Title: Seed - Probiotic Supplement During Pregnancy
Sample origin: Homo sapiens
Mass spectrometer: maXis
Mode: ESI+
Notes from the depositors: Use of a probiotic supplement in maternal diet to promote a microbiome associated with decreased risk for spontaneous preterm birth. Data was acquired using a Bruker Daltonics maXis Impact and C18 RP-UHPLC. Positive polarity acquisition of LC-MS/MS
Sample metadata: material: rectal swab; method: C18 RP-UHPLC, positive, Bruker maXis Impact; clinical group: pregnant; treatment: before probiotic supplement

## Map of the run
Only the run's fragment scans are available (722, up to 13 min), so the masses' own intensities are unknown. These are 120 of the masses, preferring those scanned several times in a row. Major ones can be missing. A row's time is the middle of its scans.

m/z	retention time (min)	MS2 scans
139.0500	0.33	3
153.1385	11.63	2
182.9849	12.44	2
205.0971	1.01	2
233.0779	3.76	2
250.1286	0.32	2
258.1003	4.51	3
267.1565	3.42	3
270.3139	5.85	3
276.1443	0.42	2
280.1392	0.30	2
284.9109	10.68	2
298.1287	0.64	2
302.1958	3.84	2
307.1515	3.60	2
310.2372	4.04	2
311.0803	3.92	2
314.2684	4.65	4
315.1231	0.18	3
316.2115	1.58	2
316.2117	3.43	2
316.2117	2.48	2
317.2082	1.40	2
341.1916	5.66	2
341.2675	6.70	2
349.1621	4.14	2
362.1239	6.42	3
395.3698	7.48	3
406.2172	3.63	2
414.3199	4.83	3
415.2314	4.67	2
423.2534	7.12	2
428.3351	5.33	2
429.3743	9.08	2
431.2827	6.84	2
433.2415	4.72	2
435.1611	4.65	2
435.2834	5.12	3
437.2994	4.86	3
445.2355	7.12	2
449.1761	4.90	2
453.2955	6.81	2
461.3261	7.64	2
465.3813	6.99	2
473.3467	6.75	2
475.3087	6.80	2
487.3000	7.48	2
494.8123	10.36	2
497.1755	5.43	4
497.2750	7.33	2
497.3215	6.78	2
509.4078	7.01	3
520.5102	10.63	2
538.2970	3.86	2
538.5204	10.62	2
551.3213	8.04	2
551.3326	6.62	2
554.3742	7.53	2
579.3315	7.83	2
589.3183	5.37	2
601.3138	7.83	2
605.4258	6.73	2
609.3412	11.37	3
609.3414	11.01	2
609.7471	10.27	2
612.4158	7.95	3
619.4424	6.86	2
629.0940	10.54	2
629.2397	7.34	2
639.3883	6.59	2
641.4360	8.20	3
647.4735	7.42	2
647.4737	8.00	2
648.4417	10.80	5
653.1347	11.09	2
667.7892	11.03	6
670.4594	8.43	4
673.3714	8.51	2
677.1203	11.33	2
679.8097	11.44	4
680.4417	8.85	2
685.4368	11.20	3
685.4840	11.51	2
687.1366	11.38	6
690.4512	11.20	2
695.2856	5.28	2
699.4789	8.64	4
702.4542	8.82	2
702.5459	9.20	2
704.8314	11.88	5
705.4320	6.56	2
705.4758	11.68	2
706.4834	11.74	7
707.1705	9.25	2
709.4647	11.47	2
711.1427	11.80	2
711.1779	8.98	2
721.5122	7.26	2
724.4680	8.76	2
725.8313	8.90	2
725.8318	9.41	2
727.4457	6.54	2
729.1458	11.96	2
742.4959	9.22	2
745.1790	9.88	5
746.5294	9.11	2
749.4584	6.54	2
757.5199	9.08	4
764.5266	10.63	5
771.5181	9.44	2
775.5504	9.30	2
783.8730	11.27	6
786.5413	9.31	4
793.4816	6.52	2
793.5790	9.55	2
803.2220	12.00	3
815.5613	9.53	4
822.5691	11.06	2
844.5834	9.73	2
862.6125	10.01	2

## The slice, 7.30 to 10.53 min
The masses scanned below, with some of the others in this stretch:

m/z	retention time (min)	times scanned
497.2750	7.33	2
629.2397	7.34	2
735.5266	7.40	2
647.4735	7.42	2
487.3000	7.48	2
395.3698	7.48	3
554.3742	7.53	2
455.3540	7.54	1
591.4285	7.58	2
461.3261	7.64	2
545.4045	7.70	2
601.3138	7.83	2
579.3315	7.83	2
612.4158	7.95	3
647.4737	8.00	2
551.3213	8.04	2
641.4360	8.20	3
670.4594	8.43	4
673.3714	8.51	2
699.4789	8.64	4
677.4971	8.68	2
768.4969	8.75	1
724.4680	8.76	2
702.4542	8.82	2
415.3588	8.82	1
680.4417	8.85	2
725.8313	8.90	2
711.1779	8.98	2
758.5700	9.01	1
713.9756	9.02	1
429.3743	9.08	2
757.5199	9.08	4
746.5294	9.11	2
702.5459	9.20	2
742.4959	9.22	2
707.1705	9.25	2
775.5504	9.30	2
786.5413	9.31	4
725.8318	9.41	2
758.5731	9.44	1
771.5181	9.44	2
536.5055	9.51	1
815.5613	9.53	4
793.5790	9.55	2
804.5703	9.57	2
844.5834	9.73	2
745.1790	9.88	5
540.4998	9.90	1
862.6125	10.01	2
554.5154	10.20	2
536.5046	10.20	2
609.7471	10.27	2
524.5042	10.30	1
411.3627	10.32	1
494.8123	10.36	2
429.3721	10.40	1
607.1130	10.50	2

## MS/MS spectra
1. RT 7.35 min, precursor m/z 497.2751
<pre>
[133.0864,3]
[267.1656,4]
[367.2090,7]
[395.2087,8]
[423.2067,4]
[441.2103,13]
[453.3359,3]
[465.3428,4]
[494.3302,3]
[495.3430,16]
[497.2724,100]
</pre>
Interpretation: Tentative composition C24H42NaO9+. Another ion of the same compound would help confirm this.

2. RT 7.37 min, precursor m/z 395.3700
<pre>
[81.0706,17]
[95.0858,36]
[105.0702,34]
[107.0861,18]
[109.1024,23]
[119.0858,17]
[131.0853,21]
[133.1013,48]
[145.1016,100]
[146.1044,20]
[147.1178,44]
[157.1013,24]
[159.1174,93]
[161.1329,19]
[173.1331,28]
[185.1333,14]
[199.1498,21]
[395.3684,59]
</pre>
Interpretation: Tentative composition C29H47+. Likely class: Steroids and steroid derivatives.
Peak formulas, by exact mass:
- m/z 81.0706 C6H9+
- m/z 95.0858 C7H11+
- m/z 105.0702 C8H9+
- m/z 107.0861 C8H11+
- m/z 109.1024 C8H13+
- m/z 119.0858 C9H11+
- m/z 131.0853 C10H11+
- m/z 133.1013 C10H13+
- m/z 145.1016 C11H13+
- m/z 147.1178 C11H15+
- m/z 157.1013 C12H13+
- m/z 159.1174 C12H15+
- m/z 161.1329 C12H17+
- m/z 173.1331 C13H17+
- m/z 185.1333 C14H17+
- m/z 199.1498 C15H19+ (loss of C14H28)
- m/z 395.3684 C29H47+ (precursor)
Possible structures (probability):
- 0.19 Ikshusterol, CCC(CCC(C)C1CCC2C3C(O)C=C4CC(O)CCC4(C)C3CCC12C)C(C)C as [M+H-2H2O]+
- 0.04 Stigmast-4-ene-3,6-diol, CCC(CCC(C)C1CCC2C3CC(O)C4=CC(O)CCC4(C)C3CCC12C)C(C)C as [M+H-2H2O]+
- 0.04 CCC(CCC(C)C1CCC2C3C=CC4=CC=CCC4(C)C3CCC12C)C(C)C as [M+H]+
- 0.73 none of these

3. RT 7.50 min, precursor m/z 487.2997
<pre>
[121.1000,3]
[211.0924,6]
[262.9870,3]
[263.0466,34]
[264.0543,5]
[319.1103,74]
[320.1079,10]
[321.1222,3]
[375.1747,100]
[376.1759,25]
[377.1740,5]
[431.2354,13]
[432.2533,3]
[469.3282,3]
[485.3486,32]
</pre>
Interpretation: [M+H]+ of C29H43O4P; best candidate, uncertain: CC(C)(C)c1cc2c(c(C(C)(C)C)c1)OP(=O)(O)Oc1c(cc(C(C)(C)C)cc1C(C)(C)C)C2.
Peak formulas, by exact mass:
- m/z 319.1103 C17H20O4P+ (loss of C12H24)
- m/z 375.1747 C21H28O4P+ (loss of C8H16)
- m/z 431.2354 C25H36O4P+ (loss of C4H8)
Possible structures for C29H43O4P [M+H]+ (probability):
- 0.57 CC(C)(C)c1cc2c(c(C(C)(C)C)c1)OP(=O)(O)Oc1c(cc(C(C)(C)C)cc1C(C)(C)C)C2
- 0.43 none of these

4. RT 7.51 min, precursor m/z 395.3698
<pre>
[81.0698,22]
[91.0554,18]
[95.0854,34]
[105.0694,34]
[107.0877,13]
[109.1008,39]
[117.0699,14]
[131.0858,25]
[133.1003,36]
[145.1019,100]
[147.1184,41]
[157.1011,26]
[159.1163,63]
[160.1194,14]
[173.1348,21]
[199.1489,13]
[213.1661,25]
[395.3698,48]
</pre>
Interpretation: Tentative composition C29H47+. Likely class: Steroids and steroid derivatives.
Peak formulas, by exact mass:
- m/z 81.0698 C6H9+
- m/z 91.0554 C7H7+
- m/z 95.0854 C7H11+
- m/z 105.0694 C8H9+
- m/z 109.1008 C8H13+
- m/z 117.0699 C9H9+
- m/z 131.0858 C10H11+
- m/z 133.1003 C10H13+
- m/z 145.1019 C11H13+
- m/z 147.1184 C11H15+
- m/z 157.1011 C12H13+
- m/z 159.1163 C12H15+
- m/z 199.1489 C15H19+ (loss of C14H28)
- m/z 395.3698 C29H47+ (precursor)
Possible structures (probability):
- 0.19 Ikshusterol, CCC(CCC(C)C1CCC2C3C(O)C=C4CC(O)CCC4(C)C3CCC12C)C(C)C as [M+H-2H2O]+
- 0.04 Stigmast-4-ene-3,6-diol, CCC(CCC(C)C1CCC2C3CC(O)C4=CC(O)CCC4(C)C3CCC12C)C(C)C as [M+H-2H2O]+
- 0.04 CCC(CCC(C)C1CCC2C3C=CC4=CC=CCC4(C)C3CCC12C)C(C)C as [M+H]+
- 0.73 none of these

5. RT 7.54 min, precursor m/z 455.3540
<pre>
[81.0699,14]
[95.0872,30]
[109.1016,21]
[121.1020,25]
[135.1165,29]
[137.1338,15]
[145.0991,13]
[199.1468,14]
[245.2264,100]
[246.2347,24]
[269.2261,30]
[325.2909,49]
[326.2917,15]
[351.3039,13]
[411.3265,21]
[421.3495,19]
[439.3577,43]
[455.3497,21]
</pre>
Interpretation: The ion is C30H47O3+.
Peak formulas, by exact mass:
- m/z 81.0699 C6H9+
- m/z 95.0872 C7H11+
- m/z 109.1016 C8H13+
- m/z 121.1020 C9H13+
- m/z 135.1165 C10H15+
- m/z 137.1338 C10H17+
- m/z 145.0991 C11H13+
- m/z 199.1468 C15H19+
- m/z 245.2264 C18H29+
- m/z 269.2261 C20H29+ (loss of C10H18O3)
- m/z 325.2909 C24H37+ (loss of C6H10O3)
- m/z 351.3039 C26H39+ (loss of C4H8O3)
- m/z 411.3265 C28H43O2+ (loss of C2H4O)
- m/z 455.3497 C30H47O3+ (precursor)

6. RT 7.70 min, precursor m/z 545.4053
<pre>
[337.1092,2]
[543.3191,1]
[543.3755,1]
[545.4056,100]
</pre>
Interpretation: Tentative composition C28H58NaO8+. Another ion of the same compound would help confirm this.

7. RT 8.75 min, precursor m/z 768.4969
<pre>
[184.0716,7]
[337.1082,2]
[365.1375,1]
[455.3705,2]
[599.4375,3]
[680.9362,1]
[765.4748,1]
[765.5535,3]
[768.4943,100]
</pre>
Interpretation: Tentatively the lipid PE 40:9 (C45H72NO8P, [M+H-H2O]+).
Peak formulas, by exact mass:
- m/z 184.0716 C5H15NO4P+
- m/z 768.4943 C45H71NO7P+ (precursor)

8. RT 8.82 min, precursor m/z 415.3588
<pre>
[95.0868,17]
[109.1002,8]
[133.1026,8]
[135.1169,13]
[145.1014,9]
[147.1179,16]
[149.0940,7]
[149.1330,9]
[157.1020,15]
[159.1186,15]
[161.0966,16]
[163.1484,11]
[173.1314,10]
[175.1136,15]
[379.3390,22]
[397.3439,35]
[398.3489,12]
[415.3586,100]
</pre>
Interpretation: Tentative composition C28H47O2+. Likely class: Steroids and steroid derivatives.
Peak formulas, by exact mass:
- m/z 95.0868 C7H11+
- m/z 109.1002 C8H13+
- m/z 133.1026 C10H13+
- m/z 135.1169 C10H15+
- m/z 145.1014 C11H13+
- m/z 147.1179 C11H15+
- m/z 149.0940 C10H13O+
- m/z 149.1330 C11H17+
- m/z 157.1020 C12H13+
- m/z 161.0966 C11H13O+
- m/z 163.1484 C12H19+
- m/z 173.1314 C13H17+
- m/z 379.3390 C28H43+ (loss of 2 H2O)
- m/z 397.3439 C28H45O+ (loss of H2O)
- m/z 415.3586 C28H47O2+ (precursor)
Possible structures for C28H46O2 [M+H]+ (probability):
- 0.14 CC(C)C(C)C(O)CC(C)C1CCC2C3=CC=C4CC(O)CCC4(C)C3CCC21C
- 0.11 Ergosta-5,24(28)-diene-3,7-diol, C=C(CCC(C)C1CCC2C3C(O)C=C4CC(O)CCC4(C)C3CCC12C)C(C)C
- 0.08 CC(C)C(C)CC(O)C(C)C1CCC2C3=CC=C4CC(O)CCC4(C)C3CCC21C
- 0.67 none of these

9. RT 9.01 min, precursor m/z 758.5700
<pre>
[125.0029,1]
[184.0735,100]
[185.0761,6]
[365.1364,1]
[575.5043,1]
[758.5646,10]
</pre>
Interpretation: [M+H]+ of PC 34:2, C42H80NO8P (rule-based lipid annotation).

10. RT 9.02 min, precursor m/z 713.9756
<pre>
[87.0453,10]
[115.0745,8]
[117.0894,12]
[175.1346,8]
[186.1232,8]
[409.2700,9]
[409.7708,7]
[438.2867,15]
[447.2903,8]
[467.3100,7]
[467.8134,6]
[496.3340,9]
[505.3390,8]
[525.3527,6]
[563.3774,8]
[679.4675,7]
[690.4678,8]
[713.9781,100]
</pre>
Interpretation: Small ions: 87.0453 C4H7O2+.

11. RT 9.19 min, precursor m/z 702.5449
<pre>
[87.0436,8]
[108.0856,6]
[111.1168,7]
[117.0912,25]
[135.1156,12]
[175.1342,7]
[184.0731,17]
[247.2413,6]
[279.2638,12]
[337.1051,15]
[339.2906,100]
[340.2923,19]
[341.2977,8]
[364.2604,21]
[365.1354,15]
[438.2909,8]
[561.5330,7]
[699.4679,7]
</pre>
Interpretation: The ion is C39H77NO7P+. Likely class: Glycerophospholipids.
Peak formulas, by exact mass:
- m/z 87.0436 C4H7O2+
- m/z 111.1168 C8H15+
- m/z 117.0912 C6H13O2+
- m/z 135.1156 C10H15+
- m/z 175.1342 C9H19O3+
- m/z 247.2413 C18H31+
- m/z 339.2906 C21H39O3+
- m/z 561.5330 C34H74O3P+ (loss of C5H3NO4)

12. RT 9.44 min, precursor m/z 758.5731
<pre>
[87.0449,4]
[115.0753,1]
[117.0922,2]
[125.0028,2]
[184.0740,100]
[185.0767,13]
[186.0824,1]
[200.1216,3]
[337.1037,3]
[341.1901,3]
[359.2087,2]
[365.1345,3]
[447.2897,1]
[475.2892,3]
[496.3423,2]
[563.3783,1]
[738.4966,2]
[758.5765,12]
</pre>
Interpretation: Level 3: PC 34:2 | C42H80NO8P | [M+H]+. Only the total of carbons and double bonds is known.
Peak formulas, by exact mass:
- m/z 87.0449 C4H7O2+
- m/z 758.5765 C42H81NO8P+ (precursor)

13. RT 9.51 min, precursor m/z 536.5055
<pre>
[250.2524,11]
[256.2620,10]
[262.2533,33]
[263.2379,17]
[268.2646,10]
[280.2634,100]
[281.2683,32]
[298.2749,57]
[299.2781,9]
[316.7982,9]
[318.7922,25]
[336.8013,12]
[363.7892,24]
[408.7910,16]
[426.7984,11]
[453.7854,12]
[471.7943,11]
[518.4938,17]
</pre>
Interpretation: Likely formula C34H65NO3 ([M+H]+, ion C34H66NO3+).
Peak formulas, by exact mass:
- m/z 250.2524 C17H32N+
- m/z 256.2620 C16H34NO+
- m/z 262.2533 C18H32N+
- m/z 263.2379 C18H31O+
- m/z 268.2646 C17H34NO+
- m/z 280.2634 C18H34NO+
- m/z 298.2749 C18H36NO2+
- m/z 518.4938 C34H64NO2+ (loss of H2O)

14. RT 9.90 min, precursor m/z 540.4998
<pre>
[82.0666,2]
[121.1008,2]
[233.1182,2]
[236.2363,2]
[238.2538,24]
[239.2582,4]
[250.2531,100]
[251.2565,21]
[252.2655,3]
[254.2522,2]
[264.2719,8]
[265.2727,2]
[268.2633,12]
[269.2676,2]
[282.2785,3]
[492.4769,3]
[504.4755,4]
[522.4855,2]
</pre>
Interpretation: The ion is C33H66NO4+.
Peak formulas, by exact mass:
- m/z 238.2538 C16H32N+
- m/z 250.2531 C17H32N+
- m/z 268.2633 C17H34NO+
- m/z 504.4755 C33H62NO2+ (loss of 2 H2O)

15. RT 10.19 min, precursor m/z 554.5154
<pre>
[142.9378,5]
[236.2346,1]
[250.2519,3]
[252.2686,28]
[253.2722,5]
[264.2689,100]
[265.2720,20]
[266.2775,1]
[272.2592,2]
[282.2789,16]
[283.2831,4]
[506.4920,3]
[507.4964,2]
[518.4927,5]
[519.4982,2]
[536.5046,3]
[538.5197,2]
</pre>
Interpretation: Likely formula C34H67NO4 ([M+H]+, ion C34H68NO4+). Likely class: Sphingolipids.
Peak formulas, by exact mass:
- m/z 252.2686 C17H34N+
- m/z 264.2689 C18H34N+
- m/z 282.2789 C18H36NO+
- m/z 518.4927 C34H64NO2+ (loss of 2 H2O)

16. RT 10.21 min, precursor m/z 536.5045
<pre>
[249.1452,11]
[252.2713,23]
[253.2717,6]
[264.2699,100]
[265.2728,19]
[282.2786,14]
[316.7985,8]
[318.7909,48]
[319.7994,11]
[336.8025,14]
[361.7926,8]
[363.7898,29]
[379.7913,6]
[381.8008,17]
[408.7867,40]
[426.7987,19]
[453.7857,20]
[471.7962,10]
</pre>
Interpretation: [M+H]+ of Cer 18:1;O2/16:1, C34H65NO3 (rule-based lipid annotation). Double-bond positions are not determined.
Peak formulas, by exact mass:
- m/z 264.2699 C18H34N+
- m/z 282.2786 C18H36NO+

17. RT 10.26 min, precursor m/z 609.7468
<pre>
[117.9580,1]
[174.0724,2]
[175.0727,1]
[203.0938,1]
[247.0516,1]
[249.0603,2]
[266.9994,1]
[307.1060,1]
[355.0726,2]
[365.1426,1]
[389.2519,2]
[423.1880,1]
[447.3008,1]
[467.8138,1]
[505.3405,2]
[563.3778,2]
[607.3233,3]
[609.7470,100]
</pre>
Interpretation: Likely siloxane background ion. This scan alone may not settle the call.

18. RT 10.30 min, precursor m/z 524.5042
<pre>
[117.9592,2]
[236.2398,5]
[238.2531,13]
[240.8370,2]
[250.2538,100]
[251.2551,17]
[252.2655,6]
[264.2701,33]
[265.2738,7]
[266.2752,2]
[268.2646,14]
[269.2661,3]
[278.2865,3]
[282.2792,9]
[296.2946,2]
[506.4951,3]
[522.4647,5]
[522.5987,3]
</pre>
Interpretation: [M+H]+ of Cer 33:1;O2, C33H65NO3 (rule-based lipid annotation). Sum composition; the individual chains are not resolved.
Peak formulas, by exact mass:
- m/z 238.2531 C16H32N+
- m/z 250.2538 C17H32N+
- m/z 252.2655 C17H34N+
- m/z 264.2701 C18H34N+
- m/z 268.2646 C17H34NO+
- m/z 282.2792 C18H36NO+

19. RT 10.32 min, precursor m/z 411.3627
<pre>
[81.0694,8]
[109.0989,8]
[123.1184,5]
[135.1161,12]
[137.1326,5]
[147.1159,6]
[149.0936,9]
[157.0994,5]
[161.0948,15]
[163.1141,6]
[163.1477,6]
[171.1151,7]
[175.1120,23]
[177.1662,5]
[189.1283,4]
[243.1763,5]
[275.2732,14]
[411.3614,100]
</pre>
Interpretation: The ion is C29H47O+.
Peak formulas, by exact mass:
- m/z 81.0694 C6H9+
- m/z 123.1184 C9H15+
- m/z 135.1161 C10H15+
- m/z 137.1326 C10H17+
- m/z 147.1159 C11H15+
- m/z 157.0994 C12H13+
- m/z 161.0948 C11H13O+
- m/z 163.1477 C12H19+
- m/z 171.1151 C13H15+
- m/z 175.1120 C12H15O+
- m/z 189.1283 C13H17O+
- m/z 243.1763 C17H23O+ (loss of C12H24)
- m/z 275.2732 C20H35+ (loss of C9H12O)
- m/z 411.3614 C29H47O+ (precursor)
Possible structures for C29H46O [M+H]+ (probability):
- 0.36 Stigmasta-4,6-dien-3-one, CCC(CCC(C)C1CCC2C3C=CC4=CC(=O)CCC4(C)C3CCC12C)C(C)C
- 0.06 Stigmasta-3,5-dien-7-one, CCC(CCC(C)C1CCC2C3C(=O)C=C4C=CCCC4(C)C3CCC12C)C(C)C
- 0.58 none of these

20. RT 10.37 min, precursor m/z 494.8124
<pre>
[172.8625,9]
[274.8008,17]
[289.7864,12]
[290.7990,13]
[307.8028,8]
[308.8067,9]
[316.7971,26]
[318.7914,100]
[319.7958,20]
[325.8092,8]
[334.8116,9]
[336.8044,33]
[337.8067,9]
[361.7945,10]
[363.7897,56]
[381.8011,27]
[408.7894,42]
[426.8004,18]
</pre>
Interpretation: Likely inorganic or metal-containing ion.

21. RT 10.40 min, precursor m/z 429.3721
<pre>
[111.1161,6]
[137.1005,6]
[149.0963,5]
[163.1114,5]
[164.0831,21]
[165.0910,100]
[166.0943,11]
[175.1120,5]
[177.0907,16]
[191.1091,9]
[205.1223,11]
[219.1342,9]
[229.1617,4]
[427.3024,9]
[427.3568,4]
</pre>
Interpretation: Likely formula C29H48O2 ([M+H]+, ion C29H49O2+).
Peak formulas, by exact mass:
- m/z 111.1161 C8H15+
- m/z 149.0963 C10H13O+
- m/z 163.1114 C11H15O+
- m/z 165.0910 C10H13O2+
- m/z 175.1120 C12H15O+
- m/z 177.0907 C11H13O2+
- m/z 205.1223 C13H17O2+

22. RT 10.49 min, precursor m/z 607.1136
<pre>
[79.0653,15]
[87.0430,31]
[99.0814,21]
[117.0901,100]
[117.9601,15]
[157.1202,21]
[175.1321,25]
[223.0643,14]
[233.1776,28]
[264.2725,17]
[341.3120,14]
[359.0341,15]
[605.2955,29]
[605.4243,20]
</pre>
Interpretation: Small ions: 87.0430 C4H7O2+.

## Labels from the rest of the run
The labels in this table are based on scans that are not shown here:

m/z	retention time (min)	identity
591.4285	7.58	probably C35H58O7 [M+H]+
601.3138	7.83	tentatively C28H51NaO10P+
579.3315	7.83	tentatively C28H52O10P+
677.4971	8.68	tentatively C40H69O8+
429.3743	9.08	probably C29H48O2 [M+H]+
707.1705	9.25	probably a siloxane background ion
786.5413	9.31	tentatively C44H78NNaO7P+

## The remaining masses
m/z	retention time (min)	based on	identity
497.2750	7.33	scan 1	tentatively C24H42NaO9+
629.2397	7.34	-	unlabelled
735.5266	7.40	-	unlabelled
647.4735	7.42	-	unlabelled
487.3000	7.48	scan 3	tentatively CC(C)(C)c1cc2c(c(C(C)(C)C)c1)OP(=O)(O)Oc1c(cc(C(C)(C)C)cc1C(C)(C)C)C2, C29H43O4P [M+H]+, usually a lab contaminant
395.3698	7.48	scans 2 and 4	tentatively C29H47+
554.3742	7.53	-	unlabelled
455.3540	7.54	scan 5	C30H47O3+
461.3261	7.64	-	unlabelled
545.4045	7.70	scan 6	tentatively C28H58NaO8+
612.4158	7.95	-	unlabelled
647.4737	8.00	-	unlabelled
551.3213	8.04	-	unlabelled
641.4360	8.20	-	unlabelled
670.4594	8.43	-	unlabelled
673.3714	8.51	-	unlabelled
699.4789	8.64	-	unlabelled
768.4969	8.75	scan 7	tentatively PE 40:9, C45H72NO8P [M+H-H2O]+, though it lies in a PEG-type series
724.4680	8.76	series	probably a PEG-type polymer or detergent, one of a series with steps of C2H4O
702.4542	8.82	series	probably a PEG-type polymer or detergent, one of a series with steps of C2H4O
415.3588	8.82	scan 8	tentatively C28H47O2+
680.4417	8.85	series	probably a PEG-type polymer or detergent, one of a series with steps of C2H4O
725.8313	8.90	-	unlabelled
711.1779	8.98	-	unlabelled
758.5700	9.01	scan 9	PC 34:2, C42H80NO8P [M+H]+
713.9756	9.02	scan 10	unlabelled
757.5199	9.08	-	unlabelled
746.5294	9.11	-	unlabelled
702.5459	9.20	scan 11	C39H77NO7P+
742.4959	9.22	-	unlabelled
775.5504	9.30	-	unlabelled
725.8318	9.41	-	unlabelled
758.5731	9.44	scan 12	PC 34:2, C42H80NO8P [M+H]+
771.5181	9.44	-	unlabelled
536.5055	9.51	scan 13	probably C34H65NO3 [M+H]+
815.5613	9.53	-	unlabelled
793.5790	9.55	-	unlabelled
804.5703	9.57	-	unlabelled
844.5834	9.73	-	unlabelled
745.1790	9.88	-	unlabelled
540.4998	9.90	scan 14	C33H66NO4+
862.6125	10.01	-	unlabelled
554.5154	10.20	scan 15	probably C34H67NO4 [M+H]+
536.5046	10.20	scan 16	Cer 18:1;O2/16:1, C34H65NO3 [M+H]+
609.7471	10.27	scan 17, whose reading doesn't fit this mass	unlabelled
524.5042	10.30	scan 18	Cer 33:1;O2, C33H65NO3 [M+H]+
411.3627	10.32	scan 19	C29H47O+
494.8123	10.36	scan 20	probably an inorganic or metal-containing ion
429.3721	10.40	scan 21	probably C29H48O2 [M+H]+
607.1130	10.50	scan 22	unlabelled